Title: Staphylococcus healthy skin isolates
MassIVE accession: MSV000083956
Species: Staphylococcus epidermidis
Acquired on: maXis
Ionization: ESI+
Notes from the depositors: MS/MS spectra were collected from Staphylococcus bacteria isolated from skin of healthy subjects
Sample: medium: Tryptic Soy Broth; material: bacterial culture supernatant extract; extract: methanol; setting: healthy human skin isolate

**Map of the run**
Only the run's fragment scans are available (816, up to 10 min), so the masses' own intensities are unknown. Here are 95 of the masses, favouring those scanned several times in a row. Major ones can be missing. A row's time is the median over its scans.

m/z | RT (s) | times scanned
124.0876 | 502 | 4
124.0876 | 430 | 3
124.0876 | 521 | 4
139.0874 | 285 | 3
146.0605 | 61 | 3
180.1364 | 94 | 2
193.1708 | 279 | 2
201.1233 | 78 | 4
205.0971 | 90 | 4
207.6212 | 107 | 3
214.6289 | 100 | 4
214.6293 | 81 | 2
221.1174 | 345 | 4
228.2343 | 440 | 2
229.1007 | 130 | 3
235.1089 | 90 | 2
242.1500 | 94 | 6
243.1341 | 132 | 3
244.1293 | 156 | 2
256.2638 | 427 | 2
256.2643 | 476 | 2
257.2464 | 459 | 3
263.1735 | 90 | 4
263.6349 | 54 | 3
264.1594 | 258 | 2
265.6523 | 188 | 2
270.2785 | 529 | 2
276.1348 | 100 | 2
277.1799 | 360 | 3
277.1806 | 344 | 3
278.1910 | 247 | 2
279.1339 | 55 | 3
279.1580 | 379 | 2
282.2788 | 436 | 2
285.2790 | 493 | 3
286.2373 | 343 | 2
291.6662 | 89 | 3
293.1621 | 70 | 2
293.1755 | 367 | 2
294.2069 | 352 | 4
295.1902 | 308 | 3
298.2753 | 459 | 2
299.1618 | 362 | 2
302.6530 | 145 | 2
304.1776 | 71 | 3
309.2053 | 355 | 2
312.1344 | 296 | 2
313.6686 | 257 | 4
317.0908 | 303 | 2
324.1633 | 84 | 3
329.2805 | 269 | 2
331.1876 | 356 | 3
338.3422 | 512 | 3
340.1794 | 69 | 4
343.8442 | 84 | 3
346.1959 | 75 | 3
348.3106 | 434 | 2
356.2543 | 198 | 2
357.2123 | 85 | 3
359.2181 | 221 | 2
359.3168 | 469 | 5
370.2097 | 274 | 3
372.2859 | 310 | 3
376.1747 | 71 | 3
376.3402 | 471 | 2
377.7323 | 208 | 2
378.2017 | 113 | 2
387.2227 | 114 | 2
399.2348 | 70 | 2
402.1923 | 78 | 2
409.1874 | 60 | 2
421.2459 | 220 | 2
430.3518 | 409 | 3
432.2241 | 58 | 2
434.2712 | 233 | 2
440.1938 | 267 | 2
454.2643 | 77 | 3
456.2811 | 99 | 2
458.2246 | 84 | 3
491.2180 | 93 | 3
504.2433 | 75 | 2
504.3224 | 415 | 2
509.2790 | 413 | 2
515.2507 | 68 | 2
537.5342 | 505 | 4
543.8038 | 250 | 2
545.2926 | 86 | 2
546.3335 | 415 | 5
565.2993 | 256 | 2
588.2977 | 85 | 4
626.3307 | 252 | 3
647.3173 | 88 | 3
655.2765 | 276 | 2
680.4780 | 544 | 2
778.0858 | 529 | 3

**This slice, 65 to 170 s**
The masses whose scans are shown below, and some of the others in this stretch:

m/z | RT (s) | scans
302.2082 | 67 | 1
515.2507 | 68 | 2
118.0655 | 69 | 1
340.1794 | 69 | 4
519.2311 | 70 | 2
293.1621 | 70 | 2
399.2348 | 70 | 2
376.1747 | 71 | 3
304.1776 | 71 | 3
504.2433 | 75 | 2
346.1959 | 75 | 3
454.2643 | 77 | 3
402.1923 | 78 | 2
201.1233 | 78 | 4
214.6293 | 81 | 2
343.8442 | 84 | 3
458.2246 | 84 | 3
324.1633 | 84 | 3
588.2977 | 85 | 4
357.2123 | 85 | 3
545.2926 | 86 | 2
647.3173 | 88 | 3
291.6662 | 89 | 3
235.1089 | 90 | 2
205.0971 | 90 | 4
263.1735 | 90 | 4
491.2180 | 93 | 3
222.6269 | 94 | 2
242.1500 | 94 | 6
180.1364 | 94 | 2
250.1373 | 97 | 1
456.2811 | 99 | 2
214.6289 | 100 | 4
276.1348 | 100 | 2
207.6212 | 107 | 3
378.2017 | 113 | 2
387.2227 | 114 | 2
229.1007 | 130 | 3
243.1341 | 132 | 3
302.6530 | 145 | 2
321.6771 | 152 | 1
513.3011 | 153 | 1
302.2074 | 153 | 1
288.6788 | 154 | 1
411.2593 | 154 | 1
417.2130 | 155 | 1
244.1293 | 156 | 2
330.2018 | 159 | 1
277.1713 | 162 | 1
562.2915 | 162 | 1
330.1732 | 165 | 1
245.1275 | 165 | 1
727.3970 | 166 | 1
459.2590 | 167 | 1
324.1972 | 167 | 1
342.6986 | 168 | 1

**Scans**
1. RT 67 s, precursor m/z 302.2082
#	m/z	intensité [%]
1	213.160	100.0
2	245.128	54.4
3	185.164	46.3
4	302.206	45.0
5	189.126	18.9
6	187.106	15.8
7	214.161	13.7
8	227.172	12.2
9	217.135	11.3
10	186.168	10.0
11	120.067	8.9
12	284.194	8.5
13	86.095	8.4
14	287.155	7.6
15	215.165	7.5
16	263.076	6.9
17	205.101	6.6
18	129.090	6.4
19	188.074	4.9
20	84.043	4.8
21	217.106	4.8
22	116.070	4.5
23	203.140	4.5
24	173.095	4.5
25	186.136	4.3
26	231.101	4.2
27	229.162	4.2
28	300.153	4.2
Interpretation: Tentative composition C14H28N3O4+.
Peaks: m/z 84.043 C4H6NO+ | m/z 86.095 C5H12N+ | m/z 116.070 C5H10NO2+ | m/z 120.067 C4H10NO3+ | m/z 129.090 C7H13O2+ | m/z 173.095 C12H13O+ | m/z 185.164 C10H21N2O+ | m/z 187.106 C8H15N2O3+ | m/z 203.140 C9H19N2O3+ (C5H9NO lost) | m/z 213.160 C11H21N2O2+ (C3H7NO2 lost) | m/z 217.135 C13H17N2O+ | m/z 227.172 C12H23N2O2+ (C2H5NO2 lost) | m/z 284.194 C14H26N3O3+ (H2O lost) | m/z 302.206 C14H28N3O4+ (precursor)

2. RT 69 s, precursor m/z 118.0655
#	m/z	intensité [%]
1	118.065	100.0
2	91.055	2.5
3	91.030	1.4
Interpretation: Composition C8H8N+; not identified further. A better scan would help confirm this.
Peaks: m/z 91.055 C7H7+ (HCN lost) | m/z 118.065 C8H8N+ (precursor)

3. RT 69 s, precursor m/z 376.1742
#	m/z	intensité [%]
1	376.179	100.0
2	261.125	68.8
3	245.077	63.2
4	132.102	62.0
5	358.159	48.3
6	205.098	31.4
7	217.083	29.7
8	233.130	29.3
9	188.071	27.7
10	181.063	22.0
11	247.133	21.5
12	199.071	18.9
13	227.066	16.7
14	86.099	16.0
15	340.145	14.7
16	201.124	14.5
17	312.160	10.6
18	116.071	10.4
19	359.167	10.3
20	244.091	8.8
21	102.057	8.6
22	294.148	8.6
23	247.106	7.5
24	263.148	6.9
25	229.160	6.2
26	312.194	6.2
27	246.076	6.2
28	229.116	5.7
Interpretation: Mass differences fit CH2O2 + H2O to 312.160, C5H7NO3 to 247.133. By mass alone: 116.071 C5H10NO2+.

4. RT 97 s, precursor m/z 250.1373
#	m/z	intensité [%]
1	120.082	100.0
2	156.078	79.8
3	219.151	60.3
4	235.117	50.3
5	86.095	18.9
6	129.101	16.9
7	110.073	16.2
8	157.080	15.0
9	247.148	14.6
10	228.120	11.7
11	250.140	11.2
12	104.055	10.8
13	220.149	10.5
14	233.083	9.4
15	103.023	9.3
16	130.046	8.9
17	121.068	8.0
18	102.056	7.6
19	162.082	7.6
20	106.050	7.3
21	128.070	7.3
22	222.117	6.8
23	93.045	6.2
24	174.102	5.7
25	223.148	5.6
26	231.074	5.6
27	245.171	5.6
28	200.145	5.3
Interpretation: By mass alone: 86.095 C5H12N+.

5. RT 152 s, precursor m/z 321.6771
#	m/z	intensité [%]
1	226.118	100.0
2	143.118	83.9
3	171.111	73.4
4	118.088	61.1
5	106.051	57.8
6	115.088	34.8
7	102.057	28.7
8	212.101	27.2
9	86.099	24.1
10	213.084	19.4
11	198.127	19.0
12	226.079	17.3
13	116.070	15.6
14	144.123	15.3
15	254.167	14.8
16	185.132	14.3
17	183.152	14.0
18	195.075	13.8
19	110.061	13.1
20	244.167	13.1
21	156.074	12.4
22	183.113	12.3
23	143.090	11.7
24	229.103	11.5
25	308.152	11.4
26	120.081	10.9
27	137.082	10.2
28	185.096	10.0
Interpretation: By mass alone: 118.088 C5H12NO2+, 116.070 C5H10NO2+, 115.088 C5H11N2O+, 102.057 C4H8NO2+.

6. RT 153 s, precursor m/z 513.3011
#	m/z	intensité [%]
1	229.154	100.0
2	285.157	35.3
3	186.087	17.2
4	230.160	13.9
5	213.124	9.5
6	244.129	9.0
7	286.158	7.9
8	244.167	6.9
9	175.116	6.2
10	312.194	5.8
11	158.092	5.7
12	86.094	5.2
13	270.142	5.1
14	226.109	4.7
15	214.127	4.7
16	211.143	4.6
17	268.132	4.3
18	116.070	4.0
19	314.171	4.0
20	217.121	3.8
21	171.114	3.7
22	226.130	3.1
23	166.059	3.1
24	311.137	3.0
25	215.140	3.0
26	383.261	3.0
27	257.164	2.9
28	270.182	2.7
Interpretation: Tentative composition C23H41N6O7+.
Peaks: m/z 116.070 C5H10NO2+ | m/z 158.092 C6H12N3O2+ | m/z 186.087 C7H12N3O3+ | m/z 211.143 C11H19N2O2+ | m/z 213.124 C10H17N2O3+ | m/z 229.154 C11H21N2O3+ | m/z 244.129 C10H18N3O4+ | m/z 268.132 C17H18NO2+ | m/z 285.157 C12H21N4O4+

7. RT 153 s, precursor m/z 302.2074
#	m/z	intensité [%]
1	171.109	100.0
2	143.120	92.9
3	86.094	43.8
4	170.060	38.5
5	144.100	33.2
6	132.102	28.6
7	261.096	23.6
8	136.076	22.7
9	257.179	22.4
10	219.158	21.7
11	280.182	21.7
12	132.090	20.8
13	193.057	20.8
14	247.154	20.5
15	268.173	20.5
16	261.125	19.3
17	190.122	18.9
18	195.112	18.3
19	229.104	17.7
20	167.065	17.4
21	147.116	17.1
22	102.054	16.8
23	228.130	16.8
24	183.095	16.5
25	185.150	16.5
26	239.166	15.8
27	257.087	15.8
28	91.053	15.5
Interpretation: Composition C14H28N3O4+; not identified further. A better scan would help confirm this. Some main peaks are unassigned, so the spectrum may be mixed.

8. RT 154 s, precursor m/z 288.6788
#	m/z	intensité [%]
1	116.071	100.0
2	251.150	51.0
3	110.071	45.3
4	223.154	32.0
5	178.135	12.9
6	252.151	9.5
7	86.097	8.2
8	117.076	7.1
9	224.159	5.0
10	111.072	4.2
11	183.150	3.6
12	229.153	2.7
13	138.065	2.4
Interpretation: By mass alone: 86.097 C5H12N+.

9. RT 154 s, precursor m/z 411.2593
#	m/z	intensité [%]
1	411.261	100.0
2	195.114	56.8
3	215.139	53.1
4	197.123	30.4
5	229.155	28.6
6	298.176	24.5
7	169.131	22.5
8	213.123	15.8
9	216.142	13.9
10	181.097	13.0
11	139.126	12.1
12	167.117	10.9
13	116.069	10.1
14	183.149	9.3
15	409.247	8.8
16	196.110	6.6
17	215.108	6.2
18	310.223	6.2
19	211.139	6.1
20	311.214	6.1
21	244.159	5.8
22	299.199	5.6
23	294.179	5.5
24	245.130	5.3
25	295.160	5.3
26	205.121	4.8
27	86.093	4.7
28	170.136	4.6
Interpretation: C20H35N4O5+; most likely C20H34N4O5 as [M+H]+. No structure assigned. A better scan would help confirm this.
Peaks: m/z 116.069 C5H10NO2+ | m/z 167.117 C9H15N2O+ | m/z 169.131 C9H17N2O+ | m/z 181.097 C9H13N2O2+ | m/z 183.149 C10H19N2O+ | m/z 195.114 C10H15N2O2+ | m/z 197.123 C5H17N4O4+ | m/z 205.121 C13H17O2+ | m/z 211.139 C6H19N4O4+ | m/z 213.123 C10H17N2O3+ | m/z 215.108 C14H15O2+ | m/z 215.139 C10H19N2O3+ | m/z 229.155 C11H21N2O3+ | m/z 294.179 C15H24N3O3+ | m/z 411.261 C20H35N4O5+ (precursor)

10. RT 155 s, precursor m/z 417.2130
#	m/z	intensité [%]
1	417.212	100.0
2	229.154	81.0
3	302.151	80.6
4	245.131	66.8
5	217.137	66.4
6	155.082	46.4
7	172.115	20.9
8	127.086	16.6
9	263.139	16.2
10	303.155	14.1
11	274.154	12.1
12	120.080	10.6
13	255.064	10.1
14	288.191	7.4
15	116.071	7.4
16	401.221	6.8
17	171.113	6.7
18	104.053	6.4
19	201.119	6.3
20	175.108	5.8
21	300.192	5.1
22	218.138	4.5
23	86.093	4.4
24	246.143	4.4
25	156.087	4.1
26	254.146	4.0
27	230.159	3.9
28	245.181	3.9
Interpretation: C21H29N4O5+; most likely C21H28N4O5 as [M+H]+. No structure assigned.
Peaks: m/z 116.071 C5H10NO2+ | m/z 120.080 C8H10N+ | m/z 127.086 C6H11N2O+ | m/z 155.082 C7H11N2O2+ | m/z 171.113 C8H15N2O2+ | m/z 175.108 C7H15N2O3+ | m/z 229.154 C11H21N2O3+ | m/z 245.131 C19H17+ | m/z 246.143 C10H20N3O4+ | m/z 255.064 C15H11O4+ | m/z 263.139 C14H19N2O3+ | m/z 274.154 C15H20N3O2+ | m/z 302.151 C16H20N3O3+ | m/z 417.212 C21H29N4O5+ (precursor)
Candidates for C21H28N4O5 [M+H]+, with the chance of each: NCC(=O)N1CCCC1C(=O)NC(Cc1ccccc1)C(=O)N1CCCC1C(=O)O (in silico) 12% | not listed 88%

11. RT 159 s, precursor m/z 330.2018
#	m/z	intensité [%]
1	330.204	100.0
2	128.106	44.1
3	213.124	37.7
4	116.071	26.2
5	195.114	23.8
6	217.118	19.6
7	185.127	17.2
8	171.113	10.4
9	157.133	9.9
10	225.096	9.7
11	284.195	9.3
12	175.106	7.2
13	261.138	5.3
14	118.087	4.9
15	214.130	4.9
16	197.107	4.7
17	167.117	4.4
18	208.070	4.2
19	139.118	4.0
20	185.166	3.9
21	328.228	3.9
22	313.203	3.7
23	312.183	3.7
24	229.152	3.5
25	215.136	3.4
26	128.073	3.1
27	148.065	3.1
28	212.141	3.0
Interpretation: Tentative composition C15H28N3O5+.
Peaks: m/z 116.071 C5H10NO2+ | m/z 118.087 C5H12NO2+ | m/z 128.106 C7H14NO+ | m/z 157.133 C8H17N2O+ | m/z 167.117 C9H15N2O+ | m/z 171.113 C8H15N2O2+ | m/z 175.106 C7H15N2O3+ | m/z 185.127 C9H17N2O2+ | m/z 185.166 C10H21N2O+ | m/z 195.114 C10H15N2O2+ | m/z 197.107 C13H13N2+ | m/z 213.124 C10H17N2O3+ | m/z 215.136 C10H19N2O3+ | m/z 217.118 C9H17N2O4+ | m/z 229.152 C11H21N2O3+ | m/z 284.195 C14H26N3O3+ (CH2O2 lost) | m/z 330.204 C15H28N3O5+ (precursor)

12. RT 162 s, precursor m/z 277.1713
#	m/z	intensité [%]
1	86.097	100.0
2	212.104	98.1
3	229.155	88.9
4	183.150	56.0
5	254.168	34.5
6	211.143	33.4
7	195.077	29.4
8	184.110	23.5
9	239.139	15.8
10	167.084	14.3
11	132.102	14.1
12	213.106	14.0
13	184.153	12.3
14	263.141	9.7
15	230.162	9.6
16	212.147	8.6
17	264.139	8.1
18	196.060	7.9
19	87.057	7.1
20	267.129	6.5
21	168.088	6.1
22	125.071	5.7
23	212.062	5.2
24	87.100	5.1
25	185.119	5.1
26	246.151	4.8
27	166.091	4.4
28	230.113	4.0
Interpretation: By mass alone: 87.057 C3H7N2O+, 86.097 C5H12N+.

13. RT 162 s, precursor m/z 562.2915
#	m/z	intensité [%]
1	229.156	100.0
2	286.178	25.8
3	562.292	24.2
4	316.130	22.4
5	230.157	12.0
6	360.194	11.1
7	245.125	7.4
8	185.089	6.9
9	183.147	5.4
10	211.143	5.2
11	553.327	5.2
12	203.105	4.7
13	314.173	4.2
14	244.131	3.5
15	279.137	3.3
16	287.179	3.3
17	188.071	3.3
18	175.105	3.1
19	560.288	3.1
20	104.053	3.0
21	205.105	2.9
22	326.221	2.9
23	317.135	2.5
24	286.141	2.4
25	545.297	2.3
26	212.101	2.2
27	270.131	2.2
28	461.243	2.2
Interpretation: C24H44N5O8S+; most likely C24H43N5O8S as [M+H]+. No structure assigned.
Peaks: m/z 211.143 C11H19N2O2+

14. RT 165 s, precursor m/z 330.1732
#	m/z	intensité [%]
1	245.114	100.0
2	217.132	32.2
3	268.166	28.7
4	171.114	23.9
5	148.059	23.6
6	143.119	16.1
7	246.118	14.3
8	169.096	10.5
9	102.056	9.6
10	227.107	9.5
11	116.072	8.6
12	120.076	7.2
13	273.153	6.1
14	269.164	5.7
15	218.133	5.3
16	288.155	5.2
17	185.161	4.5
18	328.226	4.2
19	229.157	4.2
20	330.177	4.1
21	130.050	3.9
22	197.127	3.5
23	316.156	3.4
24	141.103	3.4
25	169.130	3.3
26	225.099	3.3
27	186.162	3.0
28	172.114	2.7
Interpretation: By mass alone: 116.072 C5H10NO2+, 102.056 C4H8NO2+.

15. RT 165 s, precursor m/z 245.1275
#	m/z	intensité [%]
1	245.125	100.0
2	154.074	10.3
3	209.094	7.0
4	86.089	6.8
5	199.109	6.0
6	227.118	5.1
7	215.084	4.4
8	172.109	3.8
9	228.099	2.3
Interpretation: Tentative composition C14H17N2O2+. A better scan would help confirm this.

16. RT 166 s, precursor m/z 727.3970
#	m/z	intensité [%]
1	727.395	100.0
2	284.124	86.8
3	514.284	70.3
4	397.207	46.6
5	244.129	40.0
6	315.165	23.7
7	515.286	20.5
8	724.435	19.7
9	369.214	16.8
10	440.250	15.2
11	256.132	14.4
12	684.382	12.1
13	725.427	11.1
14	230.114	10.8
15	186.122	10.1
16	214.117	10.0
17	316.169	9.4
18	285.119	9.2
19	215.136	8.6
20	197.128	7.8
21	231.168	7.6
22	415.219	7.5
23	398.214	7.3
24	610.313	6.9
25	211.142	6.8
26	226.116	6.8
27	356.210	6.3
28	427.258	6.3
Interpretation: Tentative composition C32H55N8O11+. A better scan would help confirm this.

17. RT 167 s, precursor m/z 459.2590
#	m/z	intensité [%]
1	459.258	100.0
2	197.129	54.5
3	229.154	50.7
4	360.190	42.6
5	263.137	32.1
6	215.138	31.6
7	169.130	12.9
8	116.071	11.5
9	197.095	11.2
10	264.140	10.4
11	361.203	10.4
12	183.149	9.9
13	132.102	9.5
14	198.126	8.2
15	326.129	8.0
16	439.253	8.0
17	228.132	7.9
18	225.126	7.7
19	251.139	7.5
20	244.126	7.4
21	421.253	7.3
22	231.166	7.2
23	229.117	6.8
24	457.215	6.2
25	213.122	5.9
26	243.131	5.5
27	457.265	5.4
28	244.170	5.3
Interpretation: C24H35N4O5+; most likely C24H34N4O5 as [M+H]+. No structure assigned.
Peaks: m/z 116.071 C5H10NO2+ | m/z 132.102 C6H14NO2+ | m/z 183.149 C10H19N2O+ | m/z 197.095 C14H13O+ | m/z 197.129 C10H17N2O2+ | m/z 213.122 C10H17N2O3+ | m/z 215.138 C10H19N2O3+ | m/z 228.132 C10H18N3O3+ | m/z 229.117 C10H17N2O4+ | m/z 229.154 C11H21N2O3+ | m/z 243.131 C11H19N2O4+ | m/z 244.126 C10H18N3O4+ | m/z 244.170 C16H22NO+ | m/z 251.139 C13H19N2O3+ | m/z 360.190 C19H26N3O4+ (C5H9NO lost) | m/z 459.258 C24H35N4O5+ (precursor)

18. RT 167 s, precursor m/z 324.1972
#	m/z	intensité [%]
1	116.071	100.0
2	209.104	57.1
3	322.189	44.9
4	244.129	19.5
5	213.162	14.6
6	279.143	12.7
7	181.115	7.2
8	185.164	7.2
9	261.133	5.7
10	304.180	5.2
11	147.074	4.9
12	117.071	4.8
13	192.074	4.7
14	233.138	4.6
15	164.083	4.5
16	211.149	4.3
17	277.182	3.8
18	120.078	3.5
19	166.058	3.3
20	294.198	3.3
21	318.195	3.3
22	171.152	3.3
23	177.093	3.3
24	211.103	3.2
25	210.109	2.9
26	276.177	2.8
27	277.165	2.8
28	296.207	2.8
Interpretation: Mass differences fit C2H7N to 279.143. By mass alone: 116.071 C5H10NO2+.

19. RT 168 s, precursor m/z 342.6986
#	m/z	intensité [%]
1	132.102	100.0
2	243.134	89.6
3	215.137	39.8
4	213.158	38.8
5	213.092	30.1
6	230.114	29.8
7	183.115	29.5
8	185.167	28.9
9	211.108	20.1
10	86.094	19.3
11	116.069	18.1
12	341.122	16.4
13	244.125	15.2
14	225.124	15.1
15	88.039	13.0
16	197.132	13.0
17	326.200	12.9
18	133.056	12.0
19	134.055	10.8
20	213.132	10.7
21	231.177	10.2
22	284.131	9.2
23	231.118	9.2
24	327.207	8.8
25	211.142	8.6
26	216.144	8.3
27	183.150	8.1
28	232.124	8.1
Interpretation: By mass alone: 116.069 C5H10NO2+, 88.039 C3H6NO2+.

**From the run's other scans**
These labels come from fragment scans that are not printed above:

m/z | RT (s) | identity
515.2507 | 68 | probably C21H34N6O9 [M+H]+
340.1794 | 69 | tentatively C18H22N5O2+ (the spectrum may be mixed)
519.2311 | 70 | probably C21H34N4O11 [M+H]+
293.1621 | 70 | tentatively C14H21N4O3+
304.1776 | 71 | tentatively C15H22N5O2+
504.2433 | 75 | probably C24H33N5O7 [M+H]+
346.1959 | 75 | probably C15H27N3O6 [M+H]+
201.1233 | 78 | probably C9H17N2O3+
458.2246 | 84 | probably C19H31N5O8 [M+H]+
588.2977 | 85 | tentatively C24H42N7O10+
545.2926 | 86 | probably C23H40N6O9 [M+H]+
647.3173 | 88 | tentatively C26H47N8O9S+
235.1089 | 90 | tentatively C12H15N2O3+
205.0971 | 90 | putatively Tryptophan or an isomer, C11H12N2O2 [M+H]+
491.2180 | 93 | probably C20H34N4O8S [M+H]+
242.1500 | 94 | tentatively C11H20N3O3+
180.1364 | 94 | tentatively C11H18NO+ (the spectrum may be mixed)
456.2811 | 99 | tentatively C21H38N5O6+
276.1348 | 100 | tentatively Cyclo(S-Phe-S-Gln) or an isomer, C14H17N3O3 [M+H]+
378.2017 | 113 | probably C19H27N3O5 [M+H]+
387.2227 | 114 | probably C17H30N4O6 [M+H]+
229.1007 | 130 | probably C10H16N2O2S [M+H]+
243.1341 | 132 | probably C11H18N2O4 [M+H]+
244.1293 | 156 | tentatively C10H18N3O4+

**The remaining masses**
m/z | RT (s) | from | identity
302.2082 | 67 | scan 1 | tentatively C14H28N3O4+
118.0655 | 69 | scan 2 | probably C8H8N+
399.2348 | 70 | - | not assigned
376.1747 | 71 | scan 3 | not assigned
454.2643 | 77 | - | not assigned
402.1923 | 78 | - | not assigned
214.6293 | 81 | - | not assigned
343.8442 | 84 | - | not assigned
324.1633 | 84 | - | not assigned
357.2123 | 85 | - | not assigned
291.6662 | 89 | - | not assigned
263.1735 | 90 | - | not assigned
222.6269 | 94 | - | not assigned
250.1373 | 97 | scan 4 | not assigned
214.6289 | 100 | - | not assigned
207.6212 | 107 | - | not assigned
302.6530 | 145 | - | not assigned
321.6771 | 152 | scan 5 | not assigned
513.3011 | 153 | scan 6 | tentatively C23H41N6O7+
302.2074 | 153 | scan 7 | probably C14H28N3O4+ (the spectrum may be mixed)
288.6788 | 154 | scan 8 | not assigned
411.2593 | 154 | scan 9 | probably C20H34N4O5 [M+H]+
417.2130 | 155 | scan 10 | probably C21H28N4O5 [M+H]+
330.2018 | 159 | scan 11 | tentatively C15H28N3O5+
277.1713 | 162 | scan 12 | not assigned
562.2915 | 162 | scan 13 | probably C24H43N5O8S [M+H]+
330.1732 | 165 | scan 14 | not assigned
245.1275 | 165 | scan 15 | tentatively C14H17N2O2+
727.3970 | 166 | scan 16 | tentatively C32H55N8O11+
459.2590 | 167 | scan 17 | probably C24H34N4O5 [M+H]+
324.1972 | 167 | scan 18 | not assigned
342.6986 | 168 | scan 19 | not assigned